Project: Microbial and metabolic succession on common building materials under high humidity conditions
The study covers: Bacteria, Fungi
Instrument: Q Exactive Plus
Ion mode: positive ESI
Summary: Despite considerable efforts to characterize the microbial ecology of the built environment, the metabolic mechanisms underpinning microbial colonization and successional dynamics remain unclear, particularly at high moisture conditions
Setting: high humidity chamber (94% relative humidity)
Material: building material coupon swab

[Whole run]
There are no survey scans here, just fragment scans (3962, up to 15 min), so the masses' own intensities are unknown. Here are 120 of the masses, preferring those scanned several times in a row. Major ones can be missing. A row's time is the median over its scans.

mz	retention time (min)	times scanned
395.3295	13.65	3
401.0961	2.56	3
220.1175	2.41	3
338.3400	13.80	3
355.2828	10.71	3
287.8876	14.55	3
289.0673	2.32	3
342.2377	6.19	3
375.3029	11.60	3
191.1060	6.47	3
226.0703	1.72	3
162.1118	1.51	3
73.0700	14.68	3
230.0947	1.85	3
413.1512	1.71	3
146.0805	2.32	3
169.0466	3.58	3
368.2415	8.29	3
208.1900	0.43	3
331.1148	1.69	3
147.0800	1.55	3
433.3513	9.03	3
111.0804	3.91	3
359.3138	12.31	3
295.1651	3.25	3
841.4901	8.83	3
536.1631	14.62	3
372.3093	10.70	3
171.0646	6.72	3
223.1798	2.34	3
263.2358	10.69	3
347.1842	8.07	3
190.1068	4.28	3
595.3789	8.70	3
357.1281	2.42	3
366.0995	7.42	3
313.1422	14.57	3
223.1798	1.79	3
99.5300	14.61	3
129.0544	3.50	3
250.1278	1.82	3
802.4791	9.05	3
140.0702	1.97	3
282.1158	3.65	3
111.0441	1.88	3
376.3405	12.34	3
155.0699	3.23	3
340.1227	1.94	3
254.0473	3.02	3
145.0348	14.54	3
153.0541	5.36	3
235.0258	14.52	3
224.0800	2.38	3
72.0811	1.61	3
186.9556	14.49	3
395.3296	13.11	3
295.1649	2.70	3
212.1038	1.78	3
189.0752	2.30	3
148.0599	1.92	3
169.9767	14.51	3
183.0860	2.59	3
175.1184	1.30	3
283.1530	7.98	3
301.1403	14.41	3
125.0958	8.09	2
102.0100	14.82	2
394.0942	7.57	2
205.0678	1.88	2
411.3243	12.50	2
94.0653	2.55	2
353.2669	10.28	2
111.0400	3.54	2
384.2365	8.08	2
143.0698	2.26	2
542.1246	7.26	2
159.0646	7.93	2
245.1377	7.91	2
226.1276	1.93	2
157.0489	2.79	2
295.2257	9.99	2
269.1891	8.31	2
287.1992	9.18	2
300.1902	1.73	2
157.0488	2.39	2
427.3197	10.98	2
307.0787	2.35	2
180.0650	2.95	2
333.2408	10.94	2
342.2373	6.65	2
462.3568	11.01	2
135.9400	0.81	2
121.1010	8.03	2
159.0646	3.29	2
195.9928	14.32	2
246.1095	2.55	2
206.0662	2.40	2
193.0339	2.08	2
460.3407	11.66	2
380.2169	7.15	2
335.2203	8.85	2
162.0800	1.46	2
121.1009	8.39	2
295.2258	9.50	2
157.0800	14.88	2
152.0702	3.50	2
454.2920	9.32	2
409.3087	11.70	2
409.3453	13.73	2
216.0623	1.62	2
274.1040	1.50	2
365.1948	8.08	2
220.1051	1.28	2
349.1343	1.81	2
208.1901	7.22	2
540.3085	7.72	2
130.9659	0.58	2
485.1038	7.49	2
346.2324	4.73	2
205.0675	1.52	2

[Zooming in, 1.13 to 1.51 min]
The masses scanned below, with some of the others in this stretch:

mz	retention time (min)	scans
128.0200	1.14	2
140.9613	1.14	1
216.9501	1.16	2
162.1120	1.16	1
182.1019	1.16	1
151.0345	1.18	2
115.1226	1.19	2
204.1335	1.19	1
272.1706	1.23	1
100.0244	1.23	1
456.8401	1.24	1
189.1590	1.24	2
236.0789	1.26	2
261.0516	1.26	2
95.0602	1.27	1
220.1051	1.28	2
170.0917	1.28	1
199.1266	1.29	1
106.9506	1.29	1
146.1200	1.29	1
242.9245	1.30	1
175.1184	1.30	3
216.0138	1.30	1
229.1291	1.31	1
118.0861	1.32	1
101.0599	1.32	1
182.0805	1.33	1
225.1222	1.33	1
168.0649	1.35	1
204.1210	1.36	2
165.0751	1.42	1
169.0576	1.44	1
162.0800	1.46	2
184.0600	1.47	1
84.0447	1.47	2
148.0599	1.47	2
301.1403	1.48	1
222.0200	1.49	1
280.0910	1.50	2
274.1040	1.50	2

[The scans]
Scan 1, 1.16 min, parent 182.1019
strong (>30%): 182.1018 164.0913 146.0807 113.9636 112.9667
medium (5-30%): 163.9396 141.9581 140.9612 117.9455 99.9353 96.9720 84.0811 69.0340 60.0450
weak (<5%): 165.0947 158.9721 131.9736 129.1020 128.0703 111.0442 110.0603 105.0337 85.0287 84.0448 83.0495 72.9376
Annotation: Likely formula C6H15NO5 ([M+H]+, ion C6H16NO5+). Confidence 0.98.
Ranked candidates for C6H15NO5 [M+H]+: 34% Glucamine, NCC(O)C(O)C(O)C(O)CO; 18% 2-amino-2-deoxy-mannitol, NC(CO)C(O)C(O)C(O)CO; 48% not listed
Peak assignments: 182.1018 = precursor; 164.0913 = C6H14NO4+ loss of H2O; 146.0807 = C6H12NO3+ loss of 2 H2O; 128.0703 = C6H10NO2+ loss of 3 H2O; 85.0287 = C4H5O2+; 84.0811 = C5H10N+; 84.0448 = C4H6NO+; 69.0340 = C4H5O+; 60.0450 = C2H6NO+ loss of C4H10O4

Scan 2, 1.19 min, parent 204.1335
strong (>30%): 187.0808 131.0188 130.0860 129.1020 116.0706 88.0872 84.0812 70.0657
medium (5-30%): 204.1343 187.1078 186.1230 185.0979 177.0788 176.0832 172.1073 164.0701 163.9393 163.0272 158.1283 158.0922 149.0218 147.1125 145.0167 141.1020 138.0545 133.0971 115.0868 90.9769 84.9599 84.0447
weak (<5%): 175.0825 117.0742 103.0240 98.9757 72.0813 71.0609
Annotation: Tentatively GK dipeptide, NCCCCC(NC(=O)CN)C(=O)O or a related isomer (C8H17N3O3, [M+H]+). Confidence 0.67.
Peak assignments: 204.1343 = precursor; 187.1078 = C8H15N2O3+ loss of NH3; 186.1230 = C8H16N3O2+ loss of H2O; 172.1073 = C7H14N3O2+ loss of CH4O; 158.1283 = C7H16N3O+ loss of CH2O2; 158.0922 = C6H12N3O2+ loss of C2H6O; 147.1125 = C6H15N2O2+ loss of C2H3NO; 141.1020 = C7H13N2O+ loss of CH5NO2; 133.0971 = C5H13N2O2+ loss of C3H5NO; 130.0860 = C6H12NO2+ loss of C2H6N2O; 129.1020 = C6H13N2O+ loss of C2H5NO2; 116.0706 = C5H10NO2+ loss of C3H8N2O; 115.0868 = C5H11N2O+ loss of C3H7NO2; 88.0872 = C3H10N3+ loss of C5H8O3; 84.0812 = C5H10N+ loss of C3H8N2O3; 84.0447 = C4H6NO+ loss of C4H12N2O2; 71.0609 = C3H7N2+ loss of C5H11NO3; 70.0657 = C4H8N+ loss of C4H10N2O3

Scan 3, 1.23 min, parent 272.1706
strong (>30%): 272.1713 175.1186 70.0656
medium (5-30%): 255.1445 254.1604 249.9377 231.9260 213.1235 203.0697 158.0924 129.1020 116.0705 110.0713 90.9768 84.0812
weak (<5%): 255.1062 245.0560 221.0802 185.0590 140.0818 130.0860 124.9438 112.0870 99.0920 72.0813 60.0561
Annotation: Likely formula C11H21N5O3 ([M+H]+, ion C11H22N5O3+). Confidence 0.93. Likely class: Carboxylic acids and derivatives.
Ranked candidates for C11H21N5O3 [M+H]+: 26% NC(N)=NCCCC(N)C(=O)N1CCCC1C(=O)O; 11% Prolylarginine, N=C(N)NCCCC(NC(=O)C1CCCN1)C(=O)O; 63% not listed
Peak assignments: 272.1713 = precursor; 255.1445 = C11H19N4O3+ loss of NH3; 254.1604 = C11H20N5O2+ loss of H2O; 213.1235 = C10H17N2O3+ loss of CH5N3; 175.1186 = C6H15N4O2+ loss of C5H7NO; 158.0924 = C6H12N3O2+ loss of C5H10N2O; 140.0818 = C6H10N3O+ loss of C5H12N2O2; 130.0860 = C6H12NO2+ loss of C5H10N4O; 129.1020 = C6H13N2O+ loss of C5H9N3O2; 116.0705 = C5H10NO2+ loss of C6H12N4O; 112.0870 = C5H10N3+ loss of C6H12N2O3; 110.0713 = C5H8N3+ loss of C6H14N2O3; 84.0812 = C5H10N+ loss of C6H12N4O3; 70.0656 = C4H8N+

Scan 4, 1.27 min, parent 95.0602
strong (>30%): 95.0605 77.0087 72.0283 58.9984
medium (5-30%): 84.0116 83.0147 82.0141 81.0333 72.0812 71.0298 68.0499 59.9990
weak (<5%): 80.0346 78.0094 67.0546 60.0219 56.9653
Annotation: Tentative composition C5H7N2+. This ion alone may not settle the call. Much of the strong signal is not assigned to this ion.

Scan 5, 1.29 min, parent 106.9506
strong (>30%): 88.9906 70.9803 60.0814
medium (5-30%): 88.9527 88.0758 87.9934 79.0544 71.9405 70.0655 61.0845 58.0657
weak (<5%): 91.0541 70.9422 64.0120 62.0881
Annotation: Formula: undetermined. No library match.

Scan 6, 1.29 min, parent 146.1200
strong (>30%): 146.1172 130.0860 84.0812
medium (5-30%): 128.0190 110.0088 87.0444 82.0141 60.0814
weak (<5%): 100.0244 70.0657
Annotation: The ion is C7H16NO2+. Confidence 0.90.
Peak assignments: 146.1172 = precursor; 130.0860 = C6H12NO2+ loss of CH4; 87.0444 = C4H7O2+ loss of C3H9N; 84.0812 = C5H10N+ loss of C2H6O2; 60.0814 = C3H10N+ loss of C4H6O2

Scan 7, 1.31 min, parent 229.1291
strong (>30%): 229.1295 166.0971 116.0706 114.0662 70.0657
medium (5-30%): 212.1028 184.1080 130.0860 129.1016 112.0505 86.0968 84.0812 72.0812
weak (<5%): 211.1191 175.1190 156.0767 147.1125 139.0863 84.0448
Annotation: Level 3: C9H16N4O3 | [M+H]+ | N(delta)-(5-Methyl-4-oxo-2-imidazolin-2-yl)ornithine or isomer | CC1N=C(NCCCC(N)C(=O)O)NC1=O The spectrum does not separate it from Cc1[nH]c(NCCCC(N)C(=O)O)nc1O. Belongs to Carboxylic acids and derivatives.
Peak assignments: 229.1295 = precursor; 212.1028 = C9H14N3O3+ loss of NH3; 211.1191 = C9H15N4O2+ loss of H2O; 184.1080 = C8H14N3O2+ loss of CH3NO; 166.0971 = C8H12N3O+ loss of CH5NO2; 116.0706 = C5H10NO2+ loss of C4H7N3O; 114.0662 = C4H8N3O+ loss of C5H9NO2; 70.0657 = C4H8N+ loss of C5H9N3O3

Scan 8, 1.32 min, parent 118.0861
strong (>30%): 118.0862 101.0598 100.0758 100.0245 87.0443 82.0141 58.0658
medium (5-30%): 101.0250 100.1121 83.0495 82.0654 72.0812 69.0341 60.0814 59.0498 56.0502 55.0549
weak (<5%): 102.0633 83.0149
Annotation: The ion is C5H12NO2+. Confidence 1.00.
Peak assignments: 118.0862 = precursor; 101.0598 = C5H9O2+ loss of NH3; 100.0758 = C5H10NO+ loss of H2O; 87.0443 = C4H7O2+ loss of CH5N; 83.0495 = C5H7O+ loss of H2O + NH3; 82.0654 = C5H8N+ loss of 2 H2O; 72.0812 = C4H10N+ loss of CH2O2; 69.0341 = C4H5O+; 60.0814 = C3H10N+ loss of C2H2O2; 59.0498 = C3H7O+ loss of C2H5NO; 58.0658 = C3H8N+ loss of C2H4O2; 56.0502 = C3H6N+ loss of C2H6O2; 55.0549 = C4H7+ loss of CH5NO2

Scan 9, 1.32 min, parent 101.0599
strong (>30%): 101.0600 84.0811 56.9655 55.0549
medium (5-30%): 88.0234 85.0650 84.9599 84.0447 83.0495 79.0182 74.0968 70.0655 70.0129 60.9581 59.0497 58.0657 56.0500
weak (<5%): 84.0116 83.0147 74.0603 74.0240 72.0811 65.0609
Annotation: Neutral losses: H2O to 83.0495, C2H2O to 59.0497, CH2O2 to 55.0549. Fragments with one fitting formula: 85.0650 C5H9O+, 83.0495 C5H7O+, 59.0497 C3H7O+, 56.0500 C3H6N+. Formula: undetermined. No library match.

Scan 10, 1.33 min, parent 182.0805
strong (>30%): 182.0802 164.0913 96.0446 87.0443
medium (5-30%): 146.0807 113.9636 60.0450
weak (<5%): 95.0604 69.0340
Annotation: The ion is C9H12NO3+. Confidence 0.98.
Peak assignments: 182.0802 = precursor; 96.0446 = C5H6NO+ loss of C4H6O2; 87.0443 = C4H7O2+ loss of C5H5NO; 69.0340 = C4H5O+ loss of C5H7NO2; 60.0450 = C2H6NO+ loss of C7H6O2

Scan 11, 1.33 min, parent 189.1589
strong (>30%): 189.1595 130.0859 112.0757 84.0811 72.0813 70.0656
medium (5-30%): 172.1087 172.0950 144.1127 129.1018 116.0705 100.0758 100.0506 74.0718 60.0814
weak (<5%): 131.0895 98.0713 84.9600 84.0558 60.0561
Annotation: The ion is C9H21N2O2+. Confidence 1.00.
Ranked candidates for C9H20N2O2 [M]+: 10% Nepsilon,nepsilon,nepsilon-trimethyllysine, C[N+](C)(C)CCCCC(N)C(=O)[O-]; 90% not listed
Peak assignments: 189.1595 = precursor; 130.0859 = C6H12NO2+ loss of C3H9N; 129.1018 = C6H13N2O+ loss of C3H8O; 116.0705 = C5H10NO2+ loss of C4H11N; 112.0757 = C6H10NO+; 100.0758 = C5H10NO+ loss of C4H11NO; 84.0811 = C5H10N+ loss of C4H11NO2; 72.0813 = C4H10N+ loss of C5H11NO2; 70.0656 = C4H8N+ loss of C5H13NO2; 60.0814 = C3H10N+ loss of C6H11NO2

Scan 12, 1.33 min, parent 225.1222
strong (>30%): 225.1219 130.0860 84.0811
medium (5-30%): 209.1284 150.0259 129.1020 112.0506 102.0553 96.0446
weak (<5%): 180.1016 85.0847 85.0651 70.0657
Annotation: The ion is C11H17N2O3+. Confidence 1.00. Likely class: Carboxylic acids and derivatives.
Peak assignments: 225.1219 = precursor; 180.1016 = C10H14NO2+ loss of CH3NO; 130.0860 = C6H12NO2+ loss of C5H5NO; 129.1020 = C6H13N2O+ loss of C5H4O2; 102.0553 = C4H8NO2+ loss of C7H9NO; 96.0446 = C5H6NO+ loss of C6H11NO2; 84.0811 = C5H10N+ loss of C6H7NO3

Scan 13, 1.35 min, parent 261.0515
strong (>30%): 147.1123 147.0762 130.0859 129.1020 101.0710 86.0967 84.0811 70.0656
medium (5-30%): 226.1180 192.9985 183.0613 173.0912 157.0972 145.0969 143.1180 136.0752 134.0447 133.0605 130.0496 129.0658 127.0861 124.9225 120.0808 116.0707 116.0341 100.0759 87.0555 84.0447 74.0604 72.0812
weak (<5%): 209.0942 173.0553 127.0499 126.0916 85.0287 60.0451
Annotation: Fragments with one fitting formula: 173.0912 C7H13N2O3+. Formula: undetermined. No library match.

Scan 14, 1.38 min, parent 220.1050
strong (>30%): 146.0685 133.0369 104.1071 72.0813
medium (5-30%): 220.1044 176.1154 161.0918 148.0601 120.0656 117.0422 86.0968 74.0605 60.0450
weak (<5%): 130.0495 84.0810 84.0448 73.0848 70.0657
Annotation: Tentative composition C9H15N3NaO2+. Confidence 0.51.
Peak assignments: 220.1044 = precursor; 176.1154 = C8H15N3Na+ loss of CO2; 146.0685 = C6H9N3Na+ loss of C3H6O2; 133.0369 = C5H6N2NaO+ loss of C4H9NO; 117.0422 = C5H6N2Na+ loss of C4H9NO2; 104.1071 = C5H14NO+ loss of C4HN2NaO; 86.0968 = C5H12N+ loss of C4H3N2NaO2; 84.0810 = C5H10N+ loss of C4H5N2NaO2; 74.0605 = C3H8NO+ loss of C6H7N2NaO; 72.0813 = C4H10N+ loss of C5H5N2NaO2; 60.0450 = C2H6NO+ loss of C7H9N2NaO

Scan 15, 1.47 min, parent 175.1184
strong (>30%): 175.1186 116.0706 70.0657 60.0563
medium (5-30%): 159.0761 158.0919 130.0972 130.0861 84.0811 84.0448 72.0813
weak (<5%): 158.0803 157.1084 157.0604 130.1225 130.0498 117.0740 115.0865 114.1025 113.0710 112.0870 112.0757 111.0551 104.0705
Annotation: [M+H]+, C6H14N4O2, N=C(N)NCCCC(N)C(=O)O, Arginine [level 2].
Peak assignments: 175.1186 = precursor; 158.0919 = C6H12N3O2+ loss of NH3; 157.1084 = C6H13N4O+ loss of H2O; 130.0972 = C5H12N3O+ loss of CH3NO; 116.0706 = C5H10NO2+ (*CCCC(N)C(=O)O); 115.0865 = C5H11N2O+ loss of CH4N2O; 114.1025 = C5H12N3+ loss of CH3NO2; 113.0710 = C5H9N2O+ loss of CH6N2O; 112.0870 = C5H10N3+ loss of CH5NO2; 72.0813 = C4H10N+ loss of C2H5N3O2; 70.0657 = C4H8N+ loss of C2H7N3O2

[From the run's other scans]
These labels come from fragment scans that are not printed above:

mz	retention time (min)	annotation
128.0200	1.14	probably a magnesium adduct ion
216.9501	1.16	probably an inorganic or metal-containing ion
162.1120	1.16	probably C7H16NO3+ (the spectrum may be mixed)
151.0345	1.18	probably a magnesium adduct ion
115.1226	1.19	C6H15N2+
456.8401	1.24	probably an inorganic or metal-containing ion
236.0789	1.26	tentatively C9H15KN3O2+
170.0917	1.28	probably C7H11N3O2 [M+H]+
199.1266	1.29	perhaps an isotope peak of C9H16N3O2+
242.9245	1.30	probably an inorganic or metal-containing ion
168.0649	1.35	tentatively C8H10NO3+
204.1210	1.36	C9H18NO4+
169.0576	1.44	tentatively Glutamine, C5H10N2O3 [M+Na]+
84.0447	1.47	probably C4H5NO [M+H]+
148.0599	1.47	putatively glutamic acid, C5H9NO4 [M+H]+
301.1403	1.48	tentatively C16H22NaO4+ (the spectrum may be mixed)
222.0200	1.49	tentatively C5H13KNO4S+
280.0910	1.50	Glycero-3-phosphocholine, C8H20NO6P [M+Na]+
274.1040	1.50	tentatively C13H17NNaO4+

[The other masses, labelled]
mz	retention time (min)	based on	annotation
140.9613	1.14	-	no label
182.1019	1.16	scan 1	probably C6H15NO5 [M+H]+
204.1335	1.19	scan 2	tentatively GK dipeptide or an isomer, C8H17N3O3 [M+H]+
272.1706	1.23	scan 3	probably C11H21N5O3 [M+H]+
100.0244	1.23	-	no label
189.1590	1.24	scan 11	C9H21N2O2+
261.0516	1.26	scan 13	no label
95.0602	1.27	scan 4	tentatively C5H7N2+ (the spectrum may be mixed)
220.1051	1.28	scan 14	tentatively C9H15N3NaO2+
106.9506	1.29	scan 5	no label
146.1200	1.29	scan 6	C7H16NO2+
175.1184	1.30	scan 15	putatively Arginine, C6H14N4O2 [M+H]+
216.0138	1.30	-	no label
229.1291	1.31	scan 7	tentatively N(delta)-(5-Methyl-4-oxo-2-imidazolin-2-yl)ornithine or an isomer, C9H16N4O3 [M+H]+
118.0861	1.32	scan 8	C5H12NO2+
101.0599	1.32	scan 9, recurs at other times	no label (perhaps background, or a peak's tail)
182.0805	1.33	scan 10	C9H12NO3+
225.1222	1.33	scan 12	C11H17N2O3+
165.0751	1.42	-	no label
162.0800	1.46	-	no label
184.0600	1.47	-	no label